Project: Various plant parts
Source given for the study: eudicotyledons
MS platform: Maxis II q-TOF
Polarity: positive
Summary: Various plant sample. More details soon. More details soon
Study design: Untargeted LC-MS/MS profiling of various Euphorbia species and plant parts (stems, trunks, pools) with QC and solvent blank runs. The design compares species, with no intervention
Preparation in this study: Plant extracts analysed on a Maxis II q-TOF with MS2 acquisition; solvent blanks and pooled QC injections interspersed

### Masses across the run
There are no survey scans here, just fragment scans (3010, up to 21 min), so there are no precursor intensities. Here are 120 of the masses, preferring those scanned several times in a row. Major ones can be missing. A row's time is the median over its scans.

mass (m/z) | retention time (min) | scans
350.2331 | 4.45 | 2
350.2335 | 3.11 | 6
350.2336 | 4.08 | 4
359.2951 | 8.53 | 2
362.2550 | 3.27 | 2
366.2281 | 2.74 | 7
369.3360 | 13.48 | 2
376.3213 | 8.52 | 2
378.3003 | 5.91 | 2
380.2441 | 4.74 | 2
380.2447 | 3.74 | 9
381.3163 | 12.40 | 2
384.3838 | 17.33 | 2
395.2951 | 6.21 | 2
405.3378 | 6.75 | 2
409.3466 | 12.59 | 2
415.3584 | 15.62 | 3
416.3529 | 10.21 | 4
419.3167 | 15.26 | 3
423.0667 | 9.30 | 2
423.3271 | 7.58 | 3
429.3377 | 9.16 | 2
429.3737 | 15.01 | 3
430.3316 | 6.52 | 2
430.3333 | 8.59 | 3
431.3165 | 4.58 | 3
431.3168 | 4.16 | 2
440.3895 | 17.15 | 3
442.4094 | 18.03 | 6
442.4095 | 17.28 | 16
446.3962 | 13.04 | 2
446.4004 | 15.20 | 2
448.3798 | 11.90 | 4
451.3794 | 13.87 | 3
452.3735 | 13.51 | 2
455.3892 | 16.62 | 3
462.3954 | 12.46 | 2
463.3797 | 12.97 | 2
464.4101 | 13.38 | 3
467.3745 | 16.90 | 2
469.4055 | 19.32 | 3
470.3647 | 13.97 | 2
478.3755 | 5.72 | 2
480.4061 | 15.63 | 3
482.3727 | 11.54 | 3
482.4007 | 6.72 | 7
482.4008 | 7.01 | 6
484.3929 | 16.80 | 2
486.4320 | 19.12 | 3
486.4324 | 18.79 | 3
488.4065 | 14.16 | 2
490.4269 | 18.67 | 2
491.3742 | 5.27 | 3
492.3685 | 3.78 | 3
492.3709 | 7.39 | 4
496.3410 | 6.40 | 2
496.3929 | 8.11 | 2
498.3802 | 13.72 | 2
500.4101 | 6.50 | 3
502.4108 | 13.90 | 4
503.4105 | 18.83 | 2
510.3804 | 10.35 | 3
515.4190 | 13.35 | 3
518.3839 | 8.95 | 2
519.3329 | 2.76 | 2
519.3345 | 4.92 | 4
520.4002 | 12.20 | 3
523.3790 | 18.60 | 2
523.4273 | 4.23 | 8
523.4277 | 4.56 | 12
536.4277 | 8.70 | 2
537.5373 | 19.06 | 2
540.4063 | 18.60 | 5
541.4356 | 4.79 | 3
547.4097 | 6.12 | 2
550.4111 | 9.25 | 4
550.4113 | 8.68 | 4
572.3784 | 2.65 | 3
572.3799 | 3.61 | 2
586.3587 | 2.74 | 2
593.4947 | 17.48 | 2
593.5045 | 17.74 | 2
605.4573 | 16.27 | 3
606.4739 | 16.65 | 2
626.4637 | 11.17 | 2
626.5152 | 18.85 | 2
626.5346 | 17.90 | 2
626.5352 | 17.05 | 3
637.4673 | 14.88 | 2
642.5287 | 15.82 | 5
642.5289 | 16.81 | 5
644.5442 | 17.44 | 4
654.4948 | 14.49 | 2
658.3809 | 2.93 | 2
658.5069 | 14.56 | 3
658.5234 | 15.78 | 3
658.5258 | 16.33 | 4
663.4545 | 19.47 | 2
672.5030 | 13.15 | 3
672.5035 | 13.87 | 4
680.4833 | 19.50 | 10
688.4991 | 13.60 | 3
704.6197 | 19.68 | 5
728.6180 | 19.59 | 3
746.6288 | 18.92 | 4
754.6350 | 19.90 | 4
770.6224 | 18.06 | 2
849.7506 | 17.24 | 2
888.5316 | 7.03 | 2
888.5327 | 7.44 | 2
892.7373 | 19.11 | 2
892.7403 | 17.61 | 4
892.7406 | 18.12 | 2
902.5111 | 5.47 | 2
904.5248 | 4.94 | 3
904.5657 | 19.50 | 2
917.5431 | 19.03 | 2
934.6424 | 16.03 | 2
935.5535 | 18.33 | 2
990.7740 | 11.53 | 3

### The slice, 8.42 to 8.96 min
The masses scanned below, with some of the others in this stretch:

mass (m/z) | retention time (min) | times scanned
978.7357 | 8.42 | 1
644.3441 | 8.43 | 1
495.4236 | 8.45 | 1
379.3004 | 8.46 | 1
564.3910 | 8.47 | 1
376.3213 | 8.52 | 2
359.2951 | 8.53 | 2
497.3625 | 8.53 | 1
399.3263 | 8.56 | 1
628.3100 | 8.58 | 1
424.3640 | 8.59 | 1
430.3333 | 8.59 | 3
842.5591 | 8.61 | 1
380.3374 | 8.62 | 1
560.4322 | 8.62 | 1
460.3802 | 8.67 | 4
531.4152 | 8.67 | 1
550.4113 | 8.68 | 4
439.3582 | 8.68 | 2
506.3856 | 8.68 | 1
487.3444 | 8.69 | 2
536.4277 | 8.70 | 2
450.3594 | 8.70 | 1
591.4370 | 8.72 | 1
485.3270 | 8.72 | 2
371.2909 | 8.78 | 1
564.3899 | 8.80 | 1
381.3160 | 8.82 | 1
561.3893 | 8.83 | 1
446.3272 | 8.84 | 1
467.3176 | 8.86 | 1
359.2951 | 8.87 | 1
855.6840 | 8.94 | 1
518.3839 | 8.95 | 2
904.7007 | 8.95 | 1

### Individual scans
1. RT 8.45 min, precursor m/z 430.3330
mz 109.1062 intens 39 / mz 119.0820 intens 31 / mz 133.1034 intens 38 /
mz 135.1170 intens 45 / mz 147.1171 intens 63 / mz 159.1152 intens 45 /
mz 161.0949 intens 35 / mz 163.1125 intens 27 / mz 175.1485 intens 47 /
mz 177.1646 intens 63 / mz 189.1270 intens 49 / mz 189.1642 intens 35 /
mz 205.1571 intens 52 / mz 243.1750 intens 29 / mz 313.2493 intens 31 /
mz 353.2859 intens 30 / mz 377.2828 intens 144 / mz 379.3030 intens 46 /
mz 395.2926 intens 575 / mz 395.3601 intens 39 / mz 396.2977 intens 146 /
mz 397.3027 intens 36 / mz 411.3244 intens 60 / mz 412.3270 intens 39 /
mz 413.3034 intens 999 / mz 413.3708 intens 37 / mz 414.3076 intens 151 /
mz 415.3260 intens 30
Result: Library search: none. Tentative formulas, best first: C27H44NO3+ 0.88. Under C27H44NO3+: assigned ions: 413.3034 C27H41O3+, 395.2926 C27H39O2+, 377.2828 C27H37O+, 189.1270 C13H17O+, 177.1646 C13H21+.

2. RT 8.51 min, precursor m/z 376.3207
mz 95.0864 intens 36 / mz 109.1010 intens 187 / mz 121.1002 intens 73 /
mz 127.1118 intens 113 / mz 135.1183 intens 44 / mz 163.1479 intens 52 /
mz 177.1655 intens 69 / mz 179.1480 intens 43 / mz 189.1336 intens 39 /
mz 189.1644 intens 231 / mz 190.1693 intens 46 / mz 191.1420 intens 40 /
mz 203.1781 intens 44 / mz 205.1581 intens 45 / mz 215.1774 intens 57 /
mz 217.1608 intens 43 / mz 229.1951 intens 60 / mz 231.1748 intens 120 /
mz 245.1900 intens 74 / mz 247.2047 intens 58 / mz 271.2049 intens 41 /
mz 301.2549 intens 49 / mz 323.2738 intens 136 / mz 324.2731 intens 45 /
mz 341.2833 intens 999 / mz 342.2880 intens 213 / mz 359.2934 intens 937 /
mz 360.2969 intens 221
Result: Likely formula C24H38O2 ([M+NH4]+, ion C24H42NO2+). (p = 0.93).
Fragment ions:
109.1010 = C8H13+
127.1118 = C8H15O+
189.1644 = C14H21+
205.1581 = C14H21O+
229.1951 = C17H25+
231.1748 = C16H23O+
245.1900 = C17H25O+
247.2047 = C17H27O+
323.2738 = C24H35+
341.2833 = C24H37O+
359.2934 = C24H39O2+

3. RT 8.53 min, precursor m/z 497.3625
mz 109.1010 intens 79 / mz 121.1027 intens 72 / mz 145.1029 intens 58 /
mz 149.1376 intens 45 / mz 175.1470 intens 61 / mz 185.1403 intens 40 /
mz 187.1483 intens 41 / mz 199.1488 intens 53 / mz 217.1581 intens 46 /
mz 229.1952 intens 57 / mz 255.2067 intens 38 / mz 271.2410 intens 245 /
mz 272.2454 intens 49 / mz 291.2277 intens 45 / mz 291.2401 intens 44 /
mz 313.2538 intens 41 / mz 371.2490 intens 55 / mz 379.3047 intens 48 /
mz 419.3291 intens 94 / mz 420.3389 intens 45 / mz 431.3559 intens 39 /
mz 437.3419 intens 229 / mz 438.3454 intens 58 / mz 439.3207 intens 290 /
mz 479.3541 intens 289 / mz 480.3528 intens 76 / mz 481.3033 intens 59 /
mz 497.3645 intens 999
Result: Ion formula C32H49O4+; adduct and structure open. (p = 0.91).
Fragment ions:
109.1010 = C8H13+
187.1483 = C14H19+
199.1488 = C15H19+
217.1581 = C15H21O+
229.1952 = C17H25+
271.2410 = C20H31+
313.2538 = C22H33O+
419.3291 = C30H43O+
420.3389 = C30H44O+•
437.3419 = C30H45O2+
439.3207 = C29H43O3+
479.3541 = C32H47O3+
497.3645 = C32H49O4+ precursor

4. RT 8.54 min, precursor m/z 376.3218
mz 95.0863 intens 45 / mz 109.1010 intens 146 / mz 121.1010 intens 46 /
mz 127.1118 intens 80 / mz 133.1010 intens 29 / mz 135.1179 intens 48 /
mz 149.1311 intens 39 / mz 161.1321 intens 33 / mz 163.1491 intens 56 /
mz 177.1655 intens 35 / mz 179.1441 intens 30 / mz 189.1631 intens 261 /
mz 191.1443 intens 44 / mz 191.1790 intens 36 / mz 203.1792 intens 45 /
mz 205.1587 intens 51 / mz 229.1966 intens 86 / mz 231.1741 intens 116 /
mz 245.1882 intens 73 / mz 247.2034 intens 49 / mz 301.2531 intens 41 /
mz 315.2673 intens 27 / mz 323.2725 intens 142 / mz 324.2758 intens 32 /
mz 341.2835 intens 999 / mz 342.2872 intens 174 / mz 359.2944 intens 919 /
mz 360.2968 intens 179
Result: Likely formula C24H38O2 ([M+NH4]+, ion C24H42NO2+). (p = 0.93).
Fragment ions:
95.0863 = C7H11+
109.1010 = C8H13+
127.1118 = C8H15O+
189.1631 = C14H21+
203.1792 = C15H23+
205.1587 = C14H21O+
231.1741 = C16H23O+
301.2531 = C21H33O+
323.2725 = C24H35+
341.2835 = C24H37O+
359.2944 = C24H39O2+

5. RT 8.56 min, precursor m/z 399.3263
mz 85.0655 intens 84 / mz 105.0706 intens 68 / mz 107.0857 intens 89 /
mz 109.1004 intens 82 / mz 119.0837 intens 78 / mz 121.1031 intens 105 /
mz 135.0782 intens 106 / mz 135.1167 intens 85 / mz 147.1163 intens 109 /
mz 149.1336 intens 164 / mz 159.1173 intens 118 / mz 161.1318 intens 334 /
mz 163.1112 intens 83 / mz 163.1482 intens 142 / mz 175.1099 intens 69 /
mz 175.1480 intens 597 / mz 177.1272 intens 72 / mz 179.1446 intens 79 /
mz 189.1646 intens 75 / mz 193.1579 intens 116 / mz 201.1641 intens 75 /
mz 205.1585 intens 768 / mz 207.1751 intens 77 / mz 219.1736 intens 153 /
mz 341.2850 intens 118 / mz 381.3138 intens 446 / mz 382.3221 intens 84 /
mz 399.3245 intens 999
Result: Ion formula C27H43O2+; adduct and structure open. (p = 1.00).
Fragment ions:
85.0655 = C5H9O+
105.0706 = C8H9+
107.0857 = C8H11+
109.1004 = C8H13+
159.1173 = C12H15+
163.1112 = C11H15O+
177.1272 = C12H17O+
189.1646 = C14H21+
193.1579 = C13H21O+
201.1641 = C15H21+
205.1585 = C14H21O+
207.1751 = C14H23O+
219.1736 = C15H23O+
341.2850 = C24H37O+
381.3138 = C27H41O+
382.3221 = C27H42O+•
399.3245 = C27H43O2+ precursor

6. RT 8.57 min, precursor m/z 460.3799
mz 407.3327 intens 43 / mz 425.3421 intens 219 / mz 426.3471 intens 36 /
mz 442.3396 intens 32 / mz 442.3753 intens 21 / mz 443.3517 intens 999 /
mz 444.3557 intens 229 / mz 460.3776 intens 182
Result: Likely formula C29H46O3 ([M+NH4]+, ion C29H50NO3+). (p = 0.90).
Fragment ions:
407.3327 = C29H43O+
425.3421 = C29H45O2+
443.3517 = C29H47O3+
460.3776 = C29H50NO3+ precursor

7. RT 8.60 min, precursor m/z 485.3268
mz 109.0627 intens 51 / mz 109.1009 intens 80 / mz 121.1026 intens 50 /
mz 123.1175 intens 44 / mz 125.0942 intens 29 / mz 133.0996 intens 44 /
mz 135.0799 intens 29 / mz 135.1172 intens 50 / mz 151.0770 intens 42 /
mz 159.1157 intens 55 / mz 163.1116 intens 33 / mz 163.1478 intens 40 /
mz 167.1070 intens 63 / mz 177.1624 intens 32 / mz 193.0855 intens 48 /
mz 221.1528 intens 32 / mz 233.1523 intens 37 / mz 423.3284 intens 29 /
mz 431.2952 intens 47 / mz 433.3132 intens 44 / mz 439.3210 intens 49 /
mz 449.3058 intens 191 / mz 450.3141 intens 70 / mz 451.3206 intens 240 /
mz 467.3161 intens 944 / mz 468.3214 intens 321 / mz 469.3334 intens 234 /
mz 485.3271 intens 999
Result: Ion formula C30H45O5+; adduct and structure open. (p = 0.92).
Fragment ions:
109.1009 = C8H13+
167.1070 = C10H15O2+
193.0855 = C11H13O3+
431.2952 = C30H39O2+
439.3210 = C29H43O3+
449.3058 = C30H41O3+
467.3161 = C30H43O4+
485.3271 = C30H45O5+ precursor

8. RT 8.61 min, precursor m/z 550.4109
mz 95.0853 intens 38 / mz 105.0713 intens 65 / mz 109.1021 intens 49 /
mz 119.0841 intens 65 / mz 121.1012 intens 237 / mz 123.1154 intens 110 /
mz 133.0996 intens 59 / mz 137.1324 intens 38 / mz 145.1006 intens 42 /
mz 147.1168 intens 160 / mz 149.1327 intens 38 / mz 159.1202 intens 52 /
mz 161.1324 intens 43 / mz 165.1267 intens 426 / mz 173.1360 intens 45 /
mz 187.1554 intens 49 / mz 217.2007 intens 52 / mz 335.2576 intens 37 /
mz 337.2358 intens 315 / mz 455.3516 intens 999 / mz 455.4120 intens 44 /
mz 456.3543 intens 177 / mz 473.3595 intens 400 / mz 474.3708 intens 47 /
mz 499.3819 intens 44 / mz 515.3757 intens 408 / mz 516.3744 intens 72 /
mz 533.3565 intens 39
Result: Likely formula C32H52O6 ([M+NH4]+, ion C32H56NO6+). (p = 0.91).
Fragment ions:
109.1021 = C8H13+
145.1006 = C11H13+
165.1267 = C11H17O+
337.2358 = C20H33O4+
455.3516 = C30H47O3+
515.3757 = C32H51O5+

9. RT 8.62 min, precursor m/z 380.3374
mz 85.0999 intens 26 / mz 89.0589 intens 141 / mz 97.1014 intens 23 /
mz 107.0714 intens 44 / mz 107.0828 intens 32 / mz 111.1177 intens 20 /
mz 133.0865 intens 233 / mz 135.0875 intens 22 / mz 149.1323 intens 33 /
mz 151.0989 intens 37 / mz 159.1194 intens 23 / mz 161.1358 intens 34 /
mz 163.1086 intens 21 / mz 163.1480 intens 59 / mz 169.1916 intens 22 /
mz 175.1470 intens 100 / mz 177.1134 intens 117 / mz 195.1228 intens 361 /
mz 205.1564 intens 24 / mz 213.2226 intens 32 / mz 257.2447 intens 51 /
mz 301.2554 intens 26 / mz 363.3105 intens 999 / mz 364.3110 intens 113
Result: 3,6,9,12-Tetraoxatetracosan-1-ol, CCCCCCCCCCCCOCCOCCOCCOCCO or a close isomer (C20H42O5, [M+NH4]+). (p = 0.92). Class: Organooxygen compounds.
Chance of each structure for C20H42O5 [M+NH4]+:
3,6,9,12-Tetraoxatetracosan-1-ol, CCCCCCCCCCCCOCCOCCOCCOCCO 0.41
none of these 0.59
Fragment ions:
195.1228 = C8H19O5+
363.3105 = C20H43O5+

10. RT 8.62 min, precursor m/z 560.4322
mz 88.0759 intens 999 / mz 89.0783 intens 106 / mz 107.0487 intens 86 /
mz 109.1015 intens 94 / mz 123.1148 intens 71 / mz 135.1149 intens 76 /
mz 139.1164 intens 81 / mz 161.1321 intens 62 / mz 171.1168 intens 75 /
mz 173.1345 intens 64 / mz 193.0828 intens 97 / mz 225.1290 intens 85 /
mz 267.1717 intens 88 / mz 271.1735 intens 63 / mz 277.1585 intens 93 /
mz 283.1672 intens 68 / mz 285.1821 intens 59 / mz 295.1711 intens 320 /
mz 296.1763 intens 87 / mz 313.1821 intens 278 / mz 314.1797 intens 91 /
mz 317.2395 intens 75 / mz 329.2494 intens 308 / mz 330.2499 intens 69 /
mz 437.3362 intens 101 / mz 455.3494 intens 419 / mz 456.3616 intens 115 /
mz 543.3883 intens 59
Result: Ion formula probably C34H58NO5+. (p = 0.80).
Fragment ions:
88.0759 = C4H10NO+
107.0487 = C7H7O+
109.1015 = C8H13+
171.1168 = C13H15+
277.1585 = C20H21O+
455.3494 = C30H47O3+
456.3616 = C33H46N+

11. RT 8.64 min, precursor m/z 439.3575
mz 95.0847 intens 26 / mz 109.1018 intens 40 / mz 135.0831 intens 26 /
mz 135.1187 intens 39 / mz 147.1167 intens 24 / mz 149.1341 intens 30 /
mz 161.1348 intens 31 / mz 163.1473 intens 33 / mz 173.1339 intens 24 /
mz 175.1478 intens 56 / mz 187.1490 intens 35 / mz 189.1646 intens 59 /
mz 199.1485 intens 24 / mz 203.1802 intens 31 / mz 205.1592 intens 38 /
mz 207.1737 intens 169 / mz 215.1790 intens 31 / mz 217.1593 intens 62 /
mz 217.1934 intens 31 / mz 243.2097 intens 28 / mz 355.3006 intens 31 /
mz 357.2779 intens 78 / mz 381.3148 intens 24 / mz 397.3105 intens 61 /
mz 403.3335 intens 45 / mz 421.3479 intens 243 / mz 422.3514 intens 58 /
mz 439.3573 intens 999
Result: Ion formula C30H47O2+; adduct and structure open. (p = 1.00).
Fragment ions:
95.0847 = C7H11+
109.1018 = C8H13+
187.1490 = C14H19+
189.1646 = C14H21+
199.1485 = C15H19+
203.1802 = C15H23+
205.1592 = C14H21O+
207.1737 = C14H23O+
215.1790 = C16H23+
217.1593 = C15H21O+
243.2097 = C18H27+
355.3006 = C25H39O+
357.2779 = C24H37O2+
381.3148 = C27H41O+
397.3105 = C27H41O2+
421.3479 = C30H45O+
439.3573 = C30H47O2+ precursor

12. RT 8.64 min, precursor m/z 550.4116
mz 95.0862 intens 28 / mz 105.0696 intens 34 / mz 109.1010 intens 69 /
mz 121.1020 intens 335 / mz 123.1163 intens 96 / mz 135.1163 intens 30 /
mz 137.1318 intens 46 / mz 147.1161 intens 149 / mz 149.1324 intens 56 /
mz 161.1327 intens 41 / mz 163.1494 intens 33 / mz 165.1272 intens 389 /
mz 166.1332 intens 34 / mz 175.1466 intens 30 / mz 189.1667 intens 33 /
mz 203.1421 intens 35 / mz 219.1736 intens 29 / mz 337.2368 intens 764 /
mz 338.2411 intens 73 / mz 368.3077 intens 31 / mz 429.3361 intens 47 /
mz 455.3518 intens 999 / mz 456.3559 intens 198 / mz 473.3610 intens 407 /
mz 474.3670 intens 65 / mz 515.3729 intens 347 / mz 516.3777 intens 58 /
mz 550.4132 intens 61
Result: Likely formula C32H52O6 ([M+NH4]+, ion C32H56NO6+). (p = 0.92).
Fragment ions:
109.1010 = C8H13+
137.1318 = C10H17+
165.1272 = C11H17O+
337.2368 = C20H33O4+
429.3361 = C28H45O3+
455.3518 = C30H47O3+
473.3610 = C30H49O4+
515.3729 = C32H51O5+
550.4132 = C32H56NO6+ precursor

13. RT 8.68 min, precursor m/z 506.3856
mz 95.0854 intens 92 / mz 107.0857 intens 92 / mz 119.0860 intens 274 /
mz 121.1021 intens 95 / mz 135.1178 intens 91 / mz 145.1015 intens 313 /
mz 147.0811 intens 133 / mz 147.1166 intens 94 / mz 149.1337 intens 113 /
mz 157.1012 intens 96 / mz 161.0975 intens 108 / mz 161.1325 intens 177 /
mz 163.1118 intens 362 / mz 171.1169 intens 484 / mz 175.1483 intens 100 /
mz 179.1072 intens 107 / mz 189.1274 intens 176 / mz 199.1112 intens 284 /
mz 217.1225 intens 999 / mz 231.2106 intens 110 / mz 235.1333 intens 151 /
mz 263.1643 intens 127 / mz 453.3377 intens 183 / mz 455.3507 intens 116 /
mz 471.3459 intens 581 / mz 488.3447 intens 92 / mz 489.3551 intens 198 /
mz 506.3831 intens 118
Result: Ion formula C30H52NO5+; adduct and structure open. (p = 0.99).
Fragment ions:
95.0854 = C7H11+
107.0857 = C8H11+
119.0860 = C9H11+
145.1015 = C11H13+
147.0811 = C10H11O+
157.1012 = C12H13+
163.1118 = C11H15O+
171.1169 = C13H15+
179.1072 = C11H15O2+
189.1274 = C13H17O+
199.1112 = C14H15O+
217.1225 = C14H17O2+
231.2106 = C17H27+
235.1333 = C14H19O3+
263.1643 = C16H23O3+
453.3377 = C30H45O3+
471.3459 = C30H47O4+
489.3551 = C30H49O5+
506.3831 = C30H52NO5+ precursor

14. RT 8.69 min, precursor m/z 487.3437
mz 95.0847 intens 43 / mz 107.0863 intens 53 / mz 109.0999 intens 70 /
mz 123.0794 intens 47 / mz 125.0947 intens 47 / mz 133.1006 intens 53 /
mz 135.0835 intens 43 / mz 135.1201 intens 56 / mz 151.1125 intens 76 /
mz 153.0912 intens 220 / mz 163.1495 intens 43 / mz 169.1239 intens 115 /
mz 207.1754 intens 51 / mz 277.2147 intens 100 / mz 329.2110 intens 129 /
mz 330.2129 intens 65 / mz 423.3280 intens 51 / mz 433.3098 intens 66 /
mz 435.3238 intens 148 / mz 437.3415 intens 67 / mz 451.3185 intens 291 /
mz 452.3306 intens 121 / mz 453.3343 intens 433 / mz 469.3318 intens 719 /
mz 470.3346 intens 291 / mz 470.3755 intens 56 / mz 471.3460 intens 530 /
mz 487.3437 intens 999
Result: Ion formula C30H47O5+; adduct and structure open. (p = 0.91).
Fragment ions:
95.0847 = C7H11+
107.0863 = C8H11+
151.1125 = C10H15O+
153.0912 = C9H13O2+
207.1754 = C14H23O+
277.2147 = C18H29O2+
329.2110 = C21H29O3+
423.3280 = C29H43O2+
433.3098 = C30H41O2+
451.3185 = C30H43O3+
452.3306 = C30H44O3+•
469.3318 = C30H45O4+
487.3437 = C30H47O5+ precursor

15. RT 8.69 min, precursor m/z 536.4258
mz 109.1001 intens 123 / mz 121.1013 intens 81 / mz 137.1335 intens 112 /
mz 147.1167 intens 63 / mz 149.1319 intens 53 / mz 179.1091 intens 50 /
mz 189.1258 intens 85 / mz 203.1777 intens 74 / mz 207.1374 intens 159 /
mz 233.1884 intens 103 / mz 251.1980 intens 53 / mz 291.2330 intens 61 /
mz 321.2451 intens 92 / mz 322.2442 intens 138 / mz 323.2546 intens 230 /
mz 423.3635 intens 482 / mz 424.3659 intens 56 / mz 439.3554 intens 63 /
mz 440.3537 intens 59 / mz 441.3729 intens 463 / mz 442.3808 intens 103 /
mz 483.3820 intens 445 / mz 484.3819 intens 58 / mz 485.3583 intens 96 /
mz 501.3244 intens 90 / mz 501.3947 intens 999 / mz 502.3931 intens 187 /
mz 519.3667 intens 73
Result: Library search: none. No confident formula.

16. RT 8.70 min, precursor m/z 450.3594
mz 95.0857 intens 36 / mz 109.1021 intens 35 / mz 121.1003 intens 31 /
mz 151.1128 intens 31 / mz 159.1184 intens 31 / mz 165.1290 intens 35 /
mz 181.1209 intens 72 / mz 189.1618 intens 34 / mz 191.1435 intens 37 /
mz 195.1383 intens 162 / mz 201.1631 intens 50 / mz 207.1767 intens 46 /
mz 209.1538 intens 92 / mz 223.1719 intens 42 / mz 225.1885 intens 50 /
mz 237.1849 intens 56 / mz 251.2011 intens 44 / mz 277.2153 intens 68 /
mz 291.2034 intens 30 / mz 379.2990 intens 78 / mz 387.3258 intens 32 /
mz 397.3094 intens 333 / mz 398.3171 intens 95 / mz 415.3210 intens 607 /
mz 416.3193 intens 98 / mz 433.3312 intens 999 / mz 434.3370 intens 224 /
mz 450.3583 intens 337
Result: Ion formula C27H48NO4+; adduct and structure open. (p = 0.99).
Fragment ions:
195.1383 = C12H19O2+
201.1631 = C15H21+
209.1538 = C13H21O2+
237.1849 = C15H25O2+
251.2011 = C16H27O2+
277.2153 = C18H29O2+
379.2990 = C27H39O+
397.3094 = C27H41O2+
415.3210 = C27H43O3+
433.3312 = C27H45O4+
450.3583 = C27H48NO4+ precursor

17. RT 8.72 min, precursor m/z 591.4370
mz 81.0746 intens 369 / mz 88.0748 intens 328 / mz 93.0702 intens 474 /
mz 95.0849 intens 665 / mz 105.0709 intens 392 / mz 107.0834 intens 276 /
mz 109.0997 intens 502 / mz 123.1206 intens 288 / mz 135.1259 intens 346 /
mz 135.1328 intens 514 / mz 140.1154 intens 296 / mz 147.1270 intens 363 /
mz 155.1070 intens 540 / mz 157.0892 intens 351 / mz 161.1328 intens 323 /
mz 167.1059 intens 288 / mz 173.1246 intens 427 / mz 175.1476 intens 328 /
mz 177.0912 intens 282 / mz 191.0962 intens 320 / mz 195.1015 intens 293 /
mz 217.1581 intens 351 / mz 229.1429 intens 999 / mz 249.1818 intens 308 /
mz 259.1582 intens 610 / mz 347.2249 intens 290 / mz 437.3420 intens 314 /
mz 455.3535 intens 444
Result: Ion formula probably C34H59N2O6+. This ion alone may not settle the call. (p = 0.60).
Fragment ions:
88.0748 = C4H10NO+
93.0702 = C7H9+
95.0849 = C7H11+
155.1070 = C9H15O2+
157.0892 = C11H11N+•
167.1059 = C10H15O2+
177.0912 = C11H13O2+
195.1015 = C11H15O3+
217.1581 = C15H21O+
229.1429 = C12H21O4+
249.1818 = C11H25N2O4+
455.3535 = C30H47O3+

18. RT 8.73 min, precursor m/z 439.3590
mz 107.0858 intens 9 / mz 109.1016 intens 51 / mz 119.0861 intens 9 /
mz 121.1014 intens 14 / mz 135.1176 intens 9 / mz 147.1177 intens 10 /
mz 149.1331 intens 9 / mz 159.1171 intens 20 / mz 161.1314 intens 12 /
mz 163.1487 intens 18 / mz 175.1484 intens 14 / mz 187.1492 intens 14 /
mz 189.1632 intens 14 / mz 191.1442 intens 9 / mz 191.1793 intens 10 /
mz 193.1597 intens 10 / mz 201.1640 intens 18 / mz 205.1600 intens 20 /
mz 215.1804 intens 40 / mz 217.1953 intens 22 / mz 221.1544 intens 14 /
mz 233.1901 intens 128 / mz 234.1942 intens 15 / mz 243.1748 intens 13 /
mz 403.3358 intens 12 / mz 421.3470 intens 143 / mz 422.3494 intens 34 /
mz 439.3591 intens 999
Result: Ion formula C30H47O2+; adduct and structure open. (p = 1.00). Class: Prenol lipids.
Fragment ions:
107.0858 = C8H11+
109.1016 = C8H13+
119.0861 = C9H11+
159.1171 = C12H15+
189.1632 = C14H21+
191.1793 = C14H23+
201.1640 = C15H21+
215.1804 = C16H23+
217.1953 = C16H25+
221.1544 = C14H21O2+
233.1901 = C16H25O+
243.1748 = C17H23O+
403.3358 = C30H43+
421.3470 = C30H45O+
439.3591 = C30H47O2+ precursor

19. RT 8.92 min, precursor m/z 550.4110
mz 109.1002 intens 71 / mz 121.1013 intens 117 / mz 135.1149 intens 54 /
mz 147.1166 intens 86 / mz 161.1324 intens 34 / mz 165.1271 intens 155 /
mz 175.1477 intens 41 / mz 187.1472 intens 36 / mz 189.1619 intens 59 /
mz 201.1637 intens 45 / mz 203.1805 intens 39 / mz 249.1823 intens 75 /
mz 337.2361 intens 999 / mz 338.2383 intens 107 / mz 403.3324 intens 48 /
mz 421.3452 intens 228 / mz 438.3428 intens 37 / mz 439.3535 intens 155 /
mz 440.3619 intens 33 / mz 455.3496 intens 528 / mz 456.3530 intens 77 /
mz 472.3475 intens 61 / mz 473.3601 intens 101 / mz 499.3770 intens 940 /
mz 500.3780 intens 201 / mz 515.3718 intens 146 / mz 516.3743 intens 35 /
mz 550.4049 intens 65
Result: Likely formula C32H52O6 ([M+NH4]+, ion C32H56NO6+). (p = 0.96).
Fragment ions:
109.1002 = C8H13+
165.1271 = C11H17O+
201.1637 = C15H21+
337.2361 = C20H33O4+
421.3452 = C30H45O+
455.3496 = C30H47O3+
473.3601 = C30H49O4+
515.3718 = C32H51O5+
550.4049 = C32H56NO6+ precursor

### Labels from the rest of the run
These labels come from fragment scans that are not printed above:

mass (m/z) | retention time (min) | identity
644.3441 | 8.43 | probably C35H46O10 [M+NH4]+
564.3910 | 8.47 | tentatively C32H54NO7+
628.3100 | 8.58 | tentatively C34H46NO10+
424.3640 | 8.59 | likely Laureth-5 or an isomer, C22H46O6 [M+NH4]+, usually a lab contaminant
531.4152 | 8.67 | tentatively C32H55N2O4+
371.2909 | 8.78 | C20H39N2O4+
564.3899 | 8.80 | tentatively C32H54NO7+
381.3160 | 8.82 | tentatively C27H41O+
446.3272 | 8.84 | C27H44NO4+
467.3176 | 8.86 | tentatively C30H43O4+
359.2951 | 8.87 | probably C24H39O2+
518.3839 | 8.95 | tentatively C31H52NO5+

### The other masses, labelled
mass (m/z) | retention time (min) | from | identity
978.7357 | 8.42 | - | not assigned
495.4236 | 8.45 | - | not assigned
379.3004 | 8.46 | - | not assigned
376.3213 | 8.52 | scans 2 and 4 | probably C24H38O2 [M+NH4]+
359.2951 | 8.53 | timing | probably [M+H]+ of the molecule that gives 376.3213 (C24H38O2)
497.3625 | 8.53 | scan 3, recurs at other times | C32H49O4+ (perhaps background, or a peak's tail)
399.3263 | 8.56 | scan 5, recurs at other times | C27H43O2+ (perhaps background, or a peak's tail)
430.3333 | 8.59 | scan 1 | not assigned
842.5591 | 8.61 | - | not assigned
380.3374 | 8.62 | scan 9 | 3,6,9,12-Tetraoxatetracosan-1-ol or an isomer, C20H42O5 [M+NH4]+, usually a lab contaminant
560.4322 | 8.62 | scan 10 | tentatively C34H58NO5+
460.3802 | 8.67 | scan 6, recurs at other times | probably C29H46O3 [M+NH4]+ (perhaps background, or a peak's tail)
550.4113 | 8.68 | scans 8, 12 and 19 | probably C32H52O6 [M+NH4]+
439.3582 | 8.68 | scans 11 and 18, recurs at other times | C30H47O2+ (perhaps background, or a peak's tail)
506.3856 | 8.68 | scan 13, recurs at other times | C30H52NO5+ (perhaps background, or a peak's tail)
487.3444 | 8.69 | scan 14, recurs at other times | C30H47O5+ (perhaps background, or a peak's tail)
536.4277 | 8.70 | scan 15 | not assigned
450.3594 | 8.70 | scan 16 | C27H48NO4+
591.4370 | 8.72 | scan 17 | tentatively C34H59N2O6+
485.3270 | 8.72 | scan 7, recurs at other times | C30H45O5+ (perhaps background, or a peak's tail)
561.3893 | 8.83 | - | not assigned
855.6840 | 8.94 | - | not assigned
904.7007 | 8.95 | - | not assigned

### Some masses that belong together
- At 8.52 min, 2 masses probably come from one molecule, C24H38O2: 376.3213 [M+NH4]+ and 359.2951 [M+H]+.